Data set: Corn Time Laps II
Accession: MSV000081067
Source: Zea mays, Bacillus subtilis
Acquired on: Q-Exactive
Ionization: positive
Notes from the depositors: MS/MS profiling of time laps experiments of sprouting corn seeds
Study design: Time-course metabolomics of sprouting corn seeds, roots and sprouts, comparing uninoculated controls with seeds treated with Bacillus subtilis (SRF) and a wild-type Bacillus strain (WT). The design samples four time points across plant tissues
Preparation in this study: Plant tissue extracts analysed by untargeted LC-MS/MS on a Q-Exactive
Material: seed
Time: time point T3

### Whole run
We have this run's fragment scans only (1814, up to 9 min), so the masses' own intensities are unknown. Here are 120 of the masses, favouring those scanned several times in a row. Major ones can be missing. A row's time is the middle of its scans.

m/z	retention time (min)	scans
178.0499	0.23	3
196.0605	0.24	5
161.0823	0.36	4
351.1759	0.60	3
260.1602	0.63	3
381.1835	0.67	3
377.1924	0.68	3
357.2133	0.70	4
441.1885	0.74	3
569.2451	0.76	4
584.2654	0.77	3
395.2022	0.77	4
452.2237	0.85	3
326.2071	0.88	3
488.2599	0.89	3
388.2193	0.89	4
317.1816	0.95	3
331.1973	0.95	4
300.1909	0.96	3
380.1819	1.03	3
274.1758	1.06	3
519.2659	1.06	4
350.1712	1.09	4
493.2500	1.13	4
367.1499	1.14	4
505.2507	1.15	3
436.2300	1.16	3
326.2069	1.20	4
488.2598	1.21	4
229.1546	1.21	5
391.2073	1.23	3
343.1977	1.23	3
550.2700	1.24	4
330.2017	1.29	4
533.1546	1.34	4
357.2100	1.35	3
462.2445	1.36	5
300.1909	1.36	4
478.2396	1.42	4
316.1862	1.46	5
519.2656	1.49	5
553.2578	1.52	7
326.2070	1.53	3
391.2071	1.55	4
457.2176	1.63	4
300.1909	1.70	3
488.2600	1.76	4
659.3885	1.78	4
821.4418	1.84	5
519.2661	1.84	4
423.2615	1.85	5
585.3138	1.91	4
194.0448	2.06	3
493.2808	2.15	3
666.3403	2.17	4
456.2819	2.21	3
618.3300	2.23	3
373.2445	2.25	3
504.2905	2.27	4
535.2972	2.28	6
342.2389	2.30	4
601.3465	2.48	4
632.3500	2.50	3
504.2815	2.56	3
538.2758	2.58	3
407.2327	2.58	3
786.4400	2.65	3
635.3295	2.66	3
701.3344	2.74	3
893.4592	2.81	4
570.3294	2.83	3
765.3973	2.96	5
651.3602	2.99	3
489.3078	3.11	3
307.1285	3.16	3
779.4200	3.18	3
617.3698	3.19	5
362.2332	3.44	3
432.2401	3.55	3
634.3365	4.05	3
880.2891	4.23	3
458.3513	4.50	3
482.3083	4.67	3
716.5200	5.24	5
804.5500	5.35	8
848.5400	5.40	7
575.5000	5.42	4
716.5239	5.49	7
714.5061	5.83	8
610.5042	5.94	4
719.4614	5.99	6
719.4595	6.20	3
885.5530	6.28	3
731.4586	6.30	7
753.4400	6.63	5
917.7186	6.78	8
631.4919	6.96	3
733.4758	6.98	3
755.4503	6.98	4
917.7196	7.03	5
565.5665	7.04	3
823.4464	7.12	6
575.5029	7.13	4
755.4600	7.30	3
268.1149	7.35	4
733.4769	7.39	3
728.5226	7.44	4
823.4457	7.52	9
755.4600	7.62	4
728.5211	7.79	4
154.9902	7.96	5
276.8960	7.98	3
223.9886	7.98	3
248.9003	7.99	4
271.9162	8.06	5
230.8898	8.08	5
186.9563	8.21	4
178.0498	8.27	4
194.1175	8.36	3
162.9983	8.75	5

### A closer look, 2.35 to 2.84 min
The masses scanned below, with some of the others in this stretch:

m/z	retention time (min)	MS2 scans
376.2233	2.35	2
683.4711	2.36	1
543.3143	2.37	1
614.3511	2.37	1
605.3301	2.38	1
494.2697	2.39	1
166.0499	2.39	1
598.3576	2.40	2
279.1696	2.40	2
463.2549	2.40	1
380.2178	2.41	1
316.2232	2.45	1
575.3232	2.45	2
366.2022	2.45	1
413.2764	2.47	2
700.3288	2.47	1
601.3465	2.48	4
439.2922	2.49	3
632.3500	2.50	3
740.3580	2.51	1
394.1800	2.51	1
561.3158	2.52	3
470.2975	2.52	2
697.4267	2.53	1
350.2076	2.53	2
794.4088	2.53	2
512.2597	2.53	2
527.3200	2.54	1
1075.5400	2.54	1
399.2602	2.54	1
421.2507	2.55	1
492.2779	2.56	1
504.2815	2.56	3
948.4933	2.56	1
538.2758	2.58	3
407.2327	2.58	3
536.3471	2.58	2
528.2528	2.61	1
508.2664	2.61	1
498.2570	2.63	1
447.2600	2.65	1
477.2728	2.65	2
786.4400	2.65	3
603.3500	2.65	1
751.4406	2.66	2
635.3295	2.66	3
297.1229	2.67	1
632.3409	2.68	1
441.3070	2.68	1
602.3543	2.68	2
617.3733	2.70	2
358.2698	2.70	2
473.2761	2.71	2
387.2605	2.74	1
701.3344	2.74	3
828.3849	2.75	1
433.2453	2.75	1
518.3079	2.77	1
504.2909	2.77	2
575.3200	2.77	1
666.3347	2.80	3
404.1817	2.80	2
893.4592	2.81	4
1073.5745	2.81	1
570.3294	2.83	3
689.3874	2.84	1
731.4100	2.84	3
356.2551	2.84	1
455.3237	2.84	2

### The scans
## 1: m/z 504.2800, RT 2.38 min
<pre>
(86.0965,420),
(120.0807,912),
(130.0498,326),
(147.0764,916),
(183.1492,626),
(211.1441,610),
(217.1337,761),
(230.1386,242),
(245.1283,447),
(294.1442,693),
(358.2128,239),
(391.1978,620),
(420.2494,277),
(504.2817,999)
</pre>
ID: Tentative composition C25H38N5O6+. A better scan would help confirm this. Confidence 0.60.
Fragment ions: 86.0965 C5H12N+; 120.0807 C8H10N+; 130.0498 C5H8NO3+; 147.0764 C5H11N2O3+; 183.1492 C10H19N2O+; 211.1441 C11H19N2O2+; 217.1337 C13H17N2O+; 245.1283 C14H17N2O2+; 294.1442 C14H20N3O4+; 358.2128 C20H28N3O3+; 391.1978 C19H27N4O5+; 420.2494 C22H34N3O5+ loss of C3H4N2O; 504.2817 C25H38N5O6+ (precursor)

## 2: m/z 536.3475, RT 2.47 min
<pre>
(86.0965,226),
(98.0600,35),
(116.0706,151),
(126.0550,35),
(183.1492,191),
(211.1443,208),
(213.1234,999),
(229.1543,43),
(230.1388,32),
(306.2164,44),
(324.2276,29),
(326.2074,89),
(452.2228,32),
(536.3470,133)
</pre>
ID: Small ions: 116.0706 C5H10NO2+, 86.0965 C5H12N+. Formula: undetermined. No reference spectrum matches.

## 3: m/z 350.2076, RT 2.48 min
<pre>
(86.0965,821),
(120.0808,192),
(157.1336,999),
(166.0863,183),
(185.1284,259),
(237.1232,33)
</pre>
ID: Likely Ile-Ala-Phe, CCC(C)C(N)C(=O)NC(C)C(=O)NC(Cc1ccccc1)C(=O)O or a close isomer (C18H27N3O4, [M+H]+). Confidence 0.73. Class: Polypeptides.
Fragment ions: 86.0965 C5H12N+; 120.0808 C8H10N+; 157.1336 C8H17N2O+; 166.0863 C9H12NO2+; 185.1284 C9H17N2O2+

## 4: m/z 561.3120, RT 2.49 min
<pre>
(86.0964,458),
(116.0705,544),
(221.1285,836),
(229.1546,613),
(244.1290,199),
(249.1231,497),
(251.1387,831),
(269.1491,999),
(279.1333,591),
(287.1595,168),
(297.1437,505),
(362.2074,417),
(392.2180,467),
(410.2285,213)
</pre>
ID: Small ions: 116.0705 C5H10NO2+, 86.0964 C5H12N+. Formula: undetermined. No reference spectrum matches.

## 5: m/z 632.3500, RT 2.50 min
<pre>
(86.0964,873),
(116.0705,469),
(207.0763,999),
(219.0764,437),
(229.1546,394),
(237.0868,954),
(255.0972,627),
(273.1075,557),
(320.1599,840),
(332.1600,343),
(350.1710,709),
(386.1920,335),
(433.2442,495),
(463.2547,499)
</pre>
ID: Likely formula C28H49N5O11 ([M+H]+, ion C28H50N5O11+). A better scan would help confirm this. Confidence 0.70.
Fragment ions: 86.0964 C5H12N+; 116.0705 C5H10NO2+; 207.0763 C10H11N2O3+; 219.0764 C11H11N2O3+; 229.1546 C11H21N2O3+; 237.0868 C11H13N2O4+; 255.0972 C11H15N2O5+; 273.1075 C11H17N2O6+; 320.1599 C16H22N3O4+; 332.1600 C17H22N3O4+; 350.1710 C17H24N3O5+; 386.1920 C17H28N3O7+; 433.2442 C21H37O9+; 463.2547 C22H39O10+

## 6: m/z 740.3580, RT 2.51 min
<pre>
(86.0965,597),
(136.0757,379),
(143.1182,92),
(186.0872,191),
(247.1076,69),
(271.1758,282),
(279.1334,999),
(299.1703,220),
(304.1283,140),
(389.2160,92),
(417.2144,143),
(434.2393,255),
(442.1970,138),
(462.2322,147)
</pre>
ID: Small ions: 143.1182 C7H15N2O+, 86.0965 C5H12N+. Formula: undetermined. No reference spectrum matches.

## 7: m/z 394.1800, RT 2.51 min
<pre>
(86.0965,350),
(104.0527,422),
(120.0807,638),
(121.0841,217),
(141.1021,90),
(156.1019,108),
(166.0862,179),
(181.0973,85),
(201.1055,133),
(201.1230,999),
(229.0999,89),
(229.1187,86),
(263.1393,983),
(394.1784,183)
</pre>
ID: [M+H]+ of C19H27N3O4S; a weak lead is Met-Pro-Phe, CSCCC(N)C(=O)N1CCCC1C(=O)NC(Cc1ccccc1)C(=O)O or something close to it. A better scan would help confirm this. Confidence 0.58.
Fragment ions: 86.0965 C5H12N+; 104.0527 C4H10NS+; 120.0807 C8H10N+; 141.1021 C7H13N2O+; 156.1019 C8H14NO2+; 166.0862 C9H12NO2+; 181.0973 C9H13N2O2+; 201.1055 C9H17N2OS+; 201.1230 C9H17N2O3+; 229.1187 C10H17N2O4+; 263.1393 C14H19N2O3+; 394.1784 C19H28N3O4S+ (precursor)

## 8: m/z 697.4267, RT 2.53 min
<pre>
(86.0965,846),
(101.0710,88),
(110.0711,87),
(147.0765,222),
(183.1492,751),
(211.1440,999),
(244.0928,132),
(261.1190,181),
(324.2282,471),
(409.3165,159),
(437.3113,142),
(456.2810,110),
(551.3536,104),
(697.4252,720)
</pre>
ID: Likely formula C32H56N8O9 ([M+H]+, ion C32H57N8O9+). Confidence 0.90.
Fragment ions: 86.0965 C5H12N+; 101.0710 C4H9N2O+; 110.0711 C5H8N3+; 147.0765 C5H11N2O3+; 183.1492 C10H19N2O+; 211.1440 C11H19N2O2+; 324.2282 C17H30N3O3+; 456.2810 C21H38N5O6+; 697.4252 C32H57N8O9+ (precursor)

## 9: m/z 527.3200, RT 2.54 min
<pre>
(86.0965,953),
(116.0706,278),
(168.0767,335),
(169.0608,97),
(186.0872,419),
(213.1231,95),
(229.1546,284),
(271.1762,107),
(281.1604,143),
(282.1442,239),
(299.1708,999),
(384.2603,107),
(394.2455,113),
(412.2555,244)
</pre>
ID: Likely formula C24H42N6O7 ([M+H]+, ion C24H43N6O7+). Confidence 0.87.
Fragment ions: 86.0965 C5H12N+; 116.0706 C5H10NO2+; 168.0767 C7H10N3O2+; 169.0608 C7H9N2O3+; 186.0872 C7H12N3O3+; 213.1231 C10H17N2O3+; 229.1546 C11H21N2O3+; 271.1762 C12H23N4O3+; 282.1442 C13H20N3O4+; 299.1708 C13H23N4O4+; 384.2603 C18H34N5O4+; 394.2455 C19H32N5O4+; 412.2555 C19H34N5O5+

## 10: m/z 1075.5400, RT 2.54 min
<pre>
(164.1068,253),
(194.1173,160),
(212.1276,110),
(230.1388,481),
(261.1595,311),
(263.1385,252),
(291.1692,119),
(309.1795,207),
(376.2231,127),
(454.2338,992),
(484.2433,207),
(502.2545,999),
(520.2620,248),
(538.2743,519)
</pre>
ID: Likely formula C26H39N3O9 ([2M+H]+, ion C52H79N6O18+). This ion alone may not settle the call. Confidence 0.78.
Fragment ions: 164.1068 C10H14NO+; 194.1173 C11H16NO2+; 212.1276 C11H18NO3+; 261.1595 C15H21N2O2+; 263.1385 C14H19N2O3+; 291.1692 C16H23N2O3+; 376.2231 C20H30N3O4+; 454.2338 C25H32N3O5+; 484.2433 C26H34N3O6+

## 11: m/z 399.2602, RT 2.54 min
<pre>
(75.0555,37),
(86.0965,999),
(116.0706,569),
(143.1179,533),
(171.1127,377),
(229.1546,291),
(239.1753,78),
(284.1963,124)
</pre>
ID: [M+H]+ of C19H34N4O5; a weak lead is Ile-Gly-Leu-Pro, CCC(C)C(N)C(=O)NCC(=O)NC(CC(C)C)C(=O)N1CCCC1C(=O)O or something close to it. Confidence 0.52.
Fragment ions: 86.0965 C5H12N+; 116.0706 C5H10NO2+; 143.1179 C7H15N2O+; 171.1127 C8H15N2O2+; 229.1546 C11H21N2O3+; 239.1753 C13H23N2O2+; 284.1963 C14H26N3O3+

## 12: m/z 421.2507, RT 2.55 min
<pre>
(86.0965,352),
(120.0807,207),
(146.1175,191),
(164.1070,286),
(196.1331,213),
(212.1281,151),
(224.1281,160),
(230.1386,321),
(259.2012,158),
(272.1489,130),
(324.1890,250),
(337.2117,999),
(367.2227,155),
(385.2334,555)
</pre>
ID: Small ions: 120.0807 C8H10N+, 86.0965 C5H12N+. Formula: undetermined. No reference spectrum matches.

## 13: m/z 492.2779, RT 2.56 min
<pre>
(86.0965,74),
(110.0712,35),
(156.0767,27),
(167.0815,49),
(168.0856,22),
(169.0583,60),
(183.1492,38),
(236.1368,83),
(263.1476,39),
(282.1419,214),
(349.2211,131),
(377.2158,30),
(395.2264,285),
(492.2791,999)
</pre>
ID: Likely formula C22H39N5O6 ([M+Na]+, ion C22H39N5NaO6+). Confidence 0.99.
Fragment ions: 86.0965 C5H12N+; 110.0712 C5H8N3+; 156.0767 C6H10N3O2+; 167.0815 C8H11N2O2+; 169.0583 C5H10N2NaO3+; 183.1492 C10H19N2O+; 236.1368 C10H19N3NaO2+; 377.2158 C17H30N4NaO4+; 492.2791 C22H39N5NaO6+ (precursor)

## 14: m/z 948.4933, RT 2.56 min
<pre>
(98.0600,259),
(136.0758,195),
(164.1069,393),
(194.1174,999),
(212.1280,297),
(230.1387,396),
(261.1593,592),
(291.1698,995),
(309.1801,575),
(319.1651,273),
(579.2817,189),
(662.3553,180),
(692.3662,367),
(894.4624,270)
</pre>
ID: Losses from the precursor: 3 H2O to 894.4624. Formula: undetermined. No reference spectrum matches.

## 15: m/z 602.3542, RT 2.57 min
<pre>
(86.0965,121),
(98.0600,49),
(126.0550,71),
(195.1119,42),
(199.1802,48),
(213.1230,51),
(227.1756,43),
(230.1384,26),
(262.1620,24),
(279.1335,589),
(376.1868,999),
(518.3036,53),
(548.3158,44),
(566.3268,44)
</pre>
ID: Tentative composition C31H48N5O7+. Confidence 0.51.
Fragment ions: 86.0965 C5H12N+; 98.0600 C5H8NO+; 126.0550 C6H8NO2+; 195.1119 C10H15N2O2+; 199.1802 C11H23N2O+; 213.1230 C10H17N2O3+; 227.1756 C12H23N2O2+; 279.1335 C14H19N2O4+; 376.1868 C19H26N3O5+

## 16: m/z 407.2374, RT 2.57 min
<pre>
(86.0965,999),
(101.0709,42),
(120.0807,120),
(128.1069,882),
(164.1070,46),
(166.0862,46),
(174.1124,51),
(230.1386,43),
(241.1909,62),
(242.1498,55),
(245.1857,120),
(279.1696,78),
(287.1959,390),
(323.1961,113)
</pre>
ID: Losses from the precursor: C6H10O5 to 245.1857. Small ions: 120.0807 C8H10N+, 86.0965 C5H12N+. Ranked ion formulas (unconfirmed): C18H35N2O8+ 0.16. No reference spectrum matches.

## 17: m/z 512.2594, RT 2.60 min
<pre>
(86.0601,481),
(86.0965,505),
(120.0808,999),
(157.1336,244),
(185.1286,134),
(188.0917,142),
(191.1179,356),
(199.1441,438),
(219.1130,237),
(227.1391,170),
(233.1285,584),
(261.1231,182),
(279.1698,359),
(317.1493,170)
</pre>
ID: Likely formula C24H37N3O9 ([M+H]+, ion C24H38N3O9+). Confidence 0.93.
Fragment ions: 86.0601 C4H8NO+; 86.0965 C5H12N+; 120.0808 C8H10N+; 157.1336 C8H17N2O+; 185.1286 C9H17N2O2+; 188.0917 C8H14NO4+; 191.1179 C11H15N2O+; 199.1441 C10H19N2O2+; 219.1130 C12H15N2O2+; 227.1391 C11H19N2O3+; 233.1285 C13H17N2O2+; 261.1231 C14H17N2O3+; 279.1698 C15H23N2O3+; 317.1493 C17H21N2O4+

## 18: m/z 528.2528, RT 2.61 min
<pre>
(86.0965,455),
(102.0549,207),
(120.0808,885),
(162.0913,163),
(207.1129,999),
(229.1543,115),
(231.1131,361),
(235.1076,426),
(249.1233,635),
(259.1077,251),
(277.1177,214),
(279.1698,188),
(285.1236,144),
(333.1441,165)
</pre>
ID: Small ions: 120.0808 C8H10N+, 102.0549 C4H8NO2+, 86.0965 C5H12N+. Formula: undetermined. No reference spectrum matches.

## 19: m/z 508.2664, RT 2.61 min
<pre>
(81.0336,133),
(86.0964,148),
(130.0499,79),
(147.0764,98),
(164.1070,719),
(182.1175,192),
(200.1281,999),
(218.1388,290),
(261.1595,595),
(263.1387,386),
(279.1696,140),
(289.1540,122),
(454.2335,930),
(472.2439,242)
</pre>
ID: Losses from the precursor: 2 H2O to 472.2439, 3 H2O to 454.2335. Small ions: 147.0764 C5H11N2O3+, 130.0499 C5H8NO3+, 86.0964 C5H12N+. Ranked ion formulas (unconfirmed): C25H38N3O8+ 0.08. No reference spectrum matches.

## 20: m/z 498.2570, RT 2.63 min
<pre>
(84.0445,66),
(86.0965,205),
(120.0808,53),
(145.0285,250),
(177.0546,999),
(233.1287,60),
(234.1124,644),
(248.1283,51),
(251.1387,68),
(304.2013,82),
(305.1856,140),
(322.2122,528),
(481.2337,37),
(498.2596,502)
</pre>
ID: [M+H]+ of C27H35N3O6; a weak lead is Di-feruloyl-spermidine, COc1cc(C=CC(=O)NCCCCNCCCNC(=O)C=Cc2ccc(O)c(OC)c2)ccc1O or something close to it. A better scan would help confirm this. Confidence 0.64.
Possible structures for C27H35N3O6 [M+H]+ (probability): Di-feruloyl-spermidine, COc1cc(C=CC(=O)NCCCCNCCCNC(=O)C=Cc2ccc(O)c(OC)c2)ccc1O (26%); COc1cc(C=CC(=O)NCCCN(CCCCN)C(=O)C=Cc2ccc(O)c(OC)c2)ccc1O (9%); COc1cc(C=CC(=O)NCCCCN(CCCN)C(=O)C=Cc2ccc(O)c(OC)c2)ccc1O (7%); none of these (58%)
Fragment ions: 84.0445 C4H6NO+; 86.0965 C5H12N+; 120.0808 C8H10N+; 145.0285 C9H5O2+; 177.0546 C10H9O3+; 233.1287 C13H17N2O2+; 234.1124 C13H16NO3+; 248.1283 C14H18NO3+; 251.1387 C13H19N2O3+; 304.2013 C17H26N3O2+; 305.1856 C17H25N2O3+; 322.2122 C17H28N3O3+; 498.2596 C27H36N3O6+ (precursor)

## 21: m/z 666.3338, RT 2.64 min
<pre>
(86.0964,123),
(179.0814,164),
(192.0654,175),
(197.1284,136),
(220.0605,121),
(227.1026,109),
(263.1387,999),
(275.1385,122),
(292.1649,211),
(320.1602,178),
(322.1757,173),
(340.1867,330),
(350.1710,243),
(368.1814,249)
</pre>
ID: Likely formula C31H47N5O11 ([M+H]+, ion C31H48N5O11+). A better scan would help confirm this. Confidence 0.70.
Fragment ions: 86.0964 C5H12N+; 179.0814 C9H11N2O2+; 192.0654 C10H10NO3+; 197.1284 C10H17N2O2+; 227.1026 C10H15N2O4+; 263.1387 C14H19N2O3+; 275.1385 C15H19N2O3+; 292.1649 C15H22N3O3+; 320.1602 C16H22N3O4+; 322.1757 C16H24N3O4+; 340.1867 C16H26N3O5+; 350.1710 C17H24N3O5+; 368.1814 C17H26N3O6+

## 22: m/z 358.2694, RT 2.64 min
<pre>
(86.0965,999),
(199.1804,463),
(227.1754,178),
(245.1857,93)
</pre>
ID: Likely formula C18H35N3O4 ([M+H]+, ion C18H36N3O4+). Confidence 0.99.
Possible structures for C18H35N3O4 [M+H]+ (probability): Leu-leu-leu, CC(C)CC(N)C(=O)NC(CC(C)C)C(=O)NC(CC(C)C)C(=O)O (15%); Ile-Ile-Ile, CCC(C)C(N)C(=O)NC(C(=O)NC(C(=O)O)C(C)CC)C(C)CC (4%); none of these (81%)
Fragment ions: 86.0965 C5H12N+; 199.1804 C11H23N2O+; 227.1754 C12H23N2O2+; 245.1857 C12H25N2O3+

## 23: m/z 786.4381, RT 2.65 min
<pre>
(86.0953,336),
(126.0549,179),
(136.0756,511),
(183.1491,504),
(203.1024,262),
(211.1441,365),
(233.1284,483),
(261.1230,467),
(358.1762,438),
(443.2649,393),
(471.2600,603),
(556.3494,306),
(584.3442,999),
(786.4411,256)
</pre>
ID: Tentative composition C39H60N7O10+. Confidence 0.58.
Fragment ions: 126.0549 C6H8NO2+; 136.0756 C8H10NO+; 183.1491 C10H19N2O+; 203.1024 C8H15N2O4+; 211.1441 C11H19N2O2+; 233.1284 C13H17N2O2+; 261.1230 C14H17N2O3+; 786.4411 C39H60N7O10+ (precursor)

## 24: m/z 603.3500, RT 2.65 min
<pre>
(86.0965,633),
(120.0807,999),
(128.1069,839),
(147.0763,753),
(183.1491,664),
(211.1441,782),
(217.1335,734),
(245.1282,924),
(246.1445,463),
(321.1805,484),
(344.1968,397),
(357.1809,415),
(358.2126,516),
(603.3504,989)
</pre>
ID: Likely formula C30H46N6O7 ([M+H]+, ion C30H47N6O7+). Confidence 0.89. Class: Polypeptides. A better scan would help confirm this.
Fragment ions: 86.0965 C5H12N+; 120.0807 C8H10N+; 128.1069 C7H14NO+; 147.0763 C5H11N2O3+; 183.1491 C10H19N2O+; 211.1441 C11H19N2O2+; 217.1335 C13H17N2O+; 245.1282 C14H17N2O2+; 246.1445 C10H20N3O4+; 344.1968 C19H26N3O3+; 357.1809 C20H25N2O4+; 358.2126 C20H28N3O3+; 603.3504 C30H47N6O7+ (precursor)

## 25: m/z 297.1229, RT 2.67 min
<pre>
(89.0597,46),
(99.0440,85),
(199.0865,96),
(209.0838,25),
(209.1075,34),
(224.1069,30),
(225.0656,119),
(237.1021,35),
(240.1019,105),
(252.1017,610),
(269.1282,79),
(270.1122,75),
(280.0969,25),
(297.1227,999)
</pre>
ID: Reads as metal adduct ion. Confidence 0.56.

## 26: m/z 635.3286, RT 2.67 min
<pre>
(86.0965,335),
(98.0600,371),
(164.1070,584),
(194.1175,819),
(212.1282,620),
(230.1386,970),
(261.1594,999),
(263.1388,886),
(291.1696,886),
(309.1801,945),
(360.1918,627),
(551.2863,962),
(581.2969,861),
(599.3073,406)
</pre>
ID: Losses from the precursor: 2 H2O to 599.3073, 3 H2O to 581.2969. Small ions: 86.0965 C5H12N+. Ranked ion formulas (unconfirmed): C31H47N4O10+ 0.13. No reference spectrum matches.

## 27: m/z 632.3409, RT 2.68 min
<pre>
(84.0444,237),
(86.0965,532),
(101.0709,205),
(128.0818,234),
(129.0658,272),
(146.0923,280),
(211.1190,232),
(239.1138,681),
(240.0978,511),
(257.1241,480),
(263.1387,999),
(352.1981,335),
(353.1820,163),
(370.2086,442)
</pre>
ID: Likely formula C30H45N7O8 ([M+H]+, ion C30H46N7O8+). Confidence 0.83. Class: Polypeptides.
Fragment ions: 84.0444 C4H6NO+; 86.0965 C5H12N+; 101.0709 C4H9N2O+; 128.0818 C5H10N3O+; 129.0658 C5H9N2O2+; 146.0923 C5H12N3O2+; 211.1190 C9H15N4O2+; 263.1387 C14H19N2O3+; 353.1820 C16H25N4O5+; 370.2086 C16H28N5O5+

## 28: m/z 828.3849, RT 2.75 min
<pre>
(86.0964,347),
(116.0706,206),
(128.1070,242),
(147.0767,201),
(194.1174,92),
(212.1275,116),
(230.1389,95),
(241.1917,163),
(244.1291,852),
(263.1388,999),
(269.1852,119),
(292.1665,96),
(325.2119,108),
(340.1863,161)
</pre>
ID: Small ions: 116.0706 C5H10NO2+, 86.0964 C5H12N+. Formula: undetermined. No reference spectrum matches.

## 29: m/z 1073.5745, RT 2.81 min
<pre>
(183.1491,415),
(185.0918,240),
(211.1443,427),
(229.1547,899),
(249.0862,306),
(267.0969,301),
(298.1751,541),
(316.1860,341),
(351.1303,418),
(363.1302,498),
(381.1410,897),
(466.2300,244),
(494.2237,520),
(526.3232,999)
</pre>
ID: Formula: undetermined. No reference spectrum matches.

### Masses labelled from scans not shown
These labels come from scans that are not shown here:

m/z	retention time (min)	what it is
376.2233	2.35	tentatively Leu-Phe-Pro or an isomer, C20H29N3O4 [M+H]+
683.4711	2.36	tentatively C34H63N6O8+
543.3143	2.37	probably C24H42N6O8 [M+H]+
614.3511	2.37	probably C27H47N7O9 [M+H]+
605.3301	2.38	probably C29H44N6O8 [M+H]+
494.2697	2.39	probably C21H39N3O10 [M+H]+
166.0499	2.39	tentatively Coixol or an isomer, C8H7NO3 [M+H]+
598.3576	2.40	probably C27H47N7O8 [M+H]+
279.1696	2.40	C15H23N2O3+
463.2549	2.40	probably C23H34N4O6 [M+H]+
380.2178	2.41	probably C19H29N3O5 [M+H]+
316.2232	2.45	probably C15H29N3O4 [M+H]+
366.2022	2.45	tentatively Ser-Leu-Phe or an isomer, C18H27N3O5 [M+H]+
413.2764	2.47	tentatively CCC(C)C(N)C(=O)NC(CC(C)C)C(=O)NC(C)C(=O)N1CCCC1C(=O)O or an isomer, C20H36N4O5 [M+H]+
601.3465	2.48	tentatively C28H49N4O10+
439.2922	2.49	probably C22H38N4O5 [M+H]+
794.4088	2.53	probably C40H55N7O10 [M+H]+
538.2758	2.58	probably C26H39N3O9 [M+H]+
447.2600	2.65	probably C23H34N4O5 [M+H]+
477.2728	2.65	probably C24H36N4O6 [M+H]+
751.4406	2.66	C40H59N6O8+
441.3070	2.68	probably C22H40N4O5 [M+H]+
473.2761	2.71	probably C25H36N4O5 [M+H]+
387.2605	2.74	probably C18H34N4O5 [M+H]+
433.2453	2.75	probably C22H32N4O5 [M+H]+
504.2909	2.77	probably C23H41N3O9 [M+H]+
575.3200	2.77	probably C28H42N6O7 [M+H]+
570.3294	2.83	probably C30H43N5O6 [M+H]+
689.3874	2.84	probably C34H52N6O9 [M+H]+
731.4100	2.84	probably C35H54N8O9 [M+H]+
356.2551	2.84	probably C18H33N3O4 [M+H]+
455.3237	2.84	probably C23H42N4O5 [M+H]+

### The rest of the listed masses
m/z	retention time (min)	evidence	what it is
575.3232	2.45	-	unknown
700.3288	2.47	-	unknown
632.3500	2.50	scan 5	probably C28H49N5O11 [M+H]+
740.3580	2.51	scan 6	unknown
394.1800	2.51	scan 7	tentatively Met-Pro-Phe or an isomer, C19H27N3O4S [M+H]+
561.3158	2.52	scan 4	unknown
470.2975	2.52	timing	probably [M+H]+ of the molecule that gives 492.2779 (C22H39N5O6)
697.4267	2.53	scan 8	probably C32H56N8O9 [M+H]+
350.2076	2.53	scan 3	likely Ile-Ala-Phe or an isomer, C18H27N3O4 [M+H]+
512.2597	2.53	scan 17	probably C24H37N3O9 [M+H]+
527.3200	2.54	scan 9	probably C24H42N6O7 [M+H]+
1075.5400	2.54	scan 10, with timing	probably [2M+H]+ of the molecule that gives 538.2758 (C26H39N3O9)
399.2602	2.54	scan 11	tentatively Ile-Gly-Leu-Pro or an isomer, C19H34N4O5 [M+H]+
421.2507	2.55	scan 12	unknown
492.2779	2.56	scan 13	probably C22H39N5O6 [M+Na]+
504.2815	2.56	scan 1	tentatively C25H38N5O6+
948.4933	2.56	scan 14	unknown
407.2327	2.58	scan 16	unknown
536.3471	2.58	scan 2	unknown
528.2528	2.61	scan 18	unknown
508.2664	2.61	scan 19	unknown
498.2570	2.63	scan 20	tentatively Di-feruloyl-spermidine or an isomer, C27H35N3O6 [M+H]+
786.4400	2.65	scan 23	tentatively C39H60N7O10+
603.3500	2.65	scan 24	probably C30H46N6O7 [M+H]+
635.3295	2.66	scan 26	unknown
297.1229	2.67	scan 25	probably a metal adduct ion
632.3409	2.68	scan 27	probably C30H45N7O8 [M+H]+
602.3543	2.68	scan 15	tentatively C31H48N5O7+
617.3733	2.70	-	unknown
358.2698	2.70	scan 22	probably C18H35N3O4 [M+H]+
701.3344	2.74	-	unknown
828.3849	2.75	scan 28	unknown
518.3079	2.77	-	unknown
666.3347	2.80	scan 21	probably C31H47N5O11 [M+H]+
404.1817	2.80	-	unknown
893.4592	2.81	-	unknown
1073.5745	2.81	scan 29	unknown

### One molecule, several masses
- At 2.56 min, 2 masses probably come from one molecule, C22H39N5O6: 492.2779 [M+Na]+ and 470.2975 [M+H]+.
- At 2.58 min, 2 masses probably come from one molecule, C26H39N3O9: 538.2758 [M+H]+ and 1075.5400 [2M+H]+.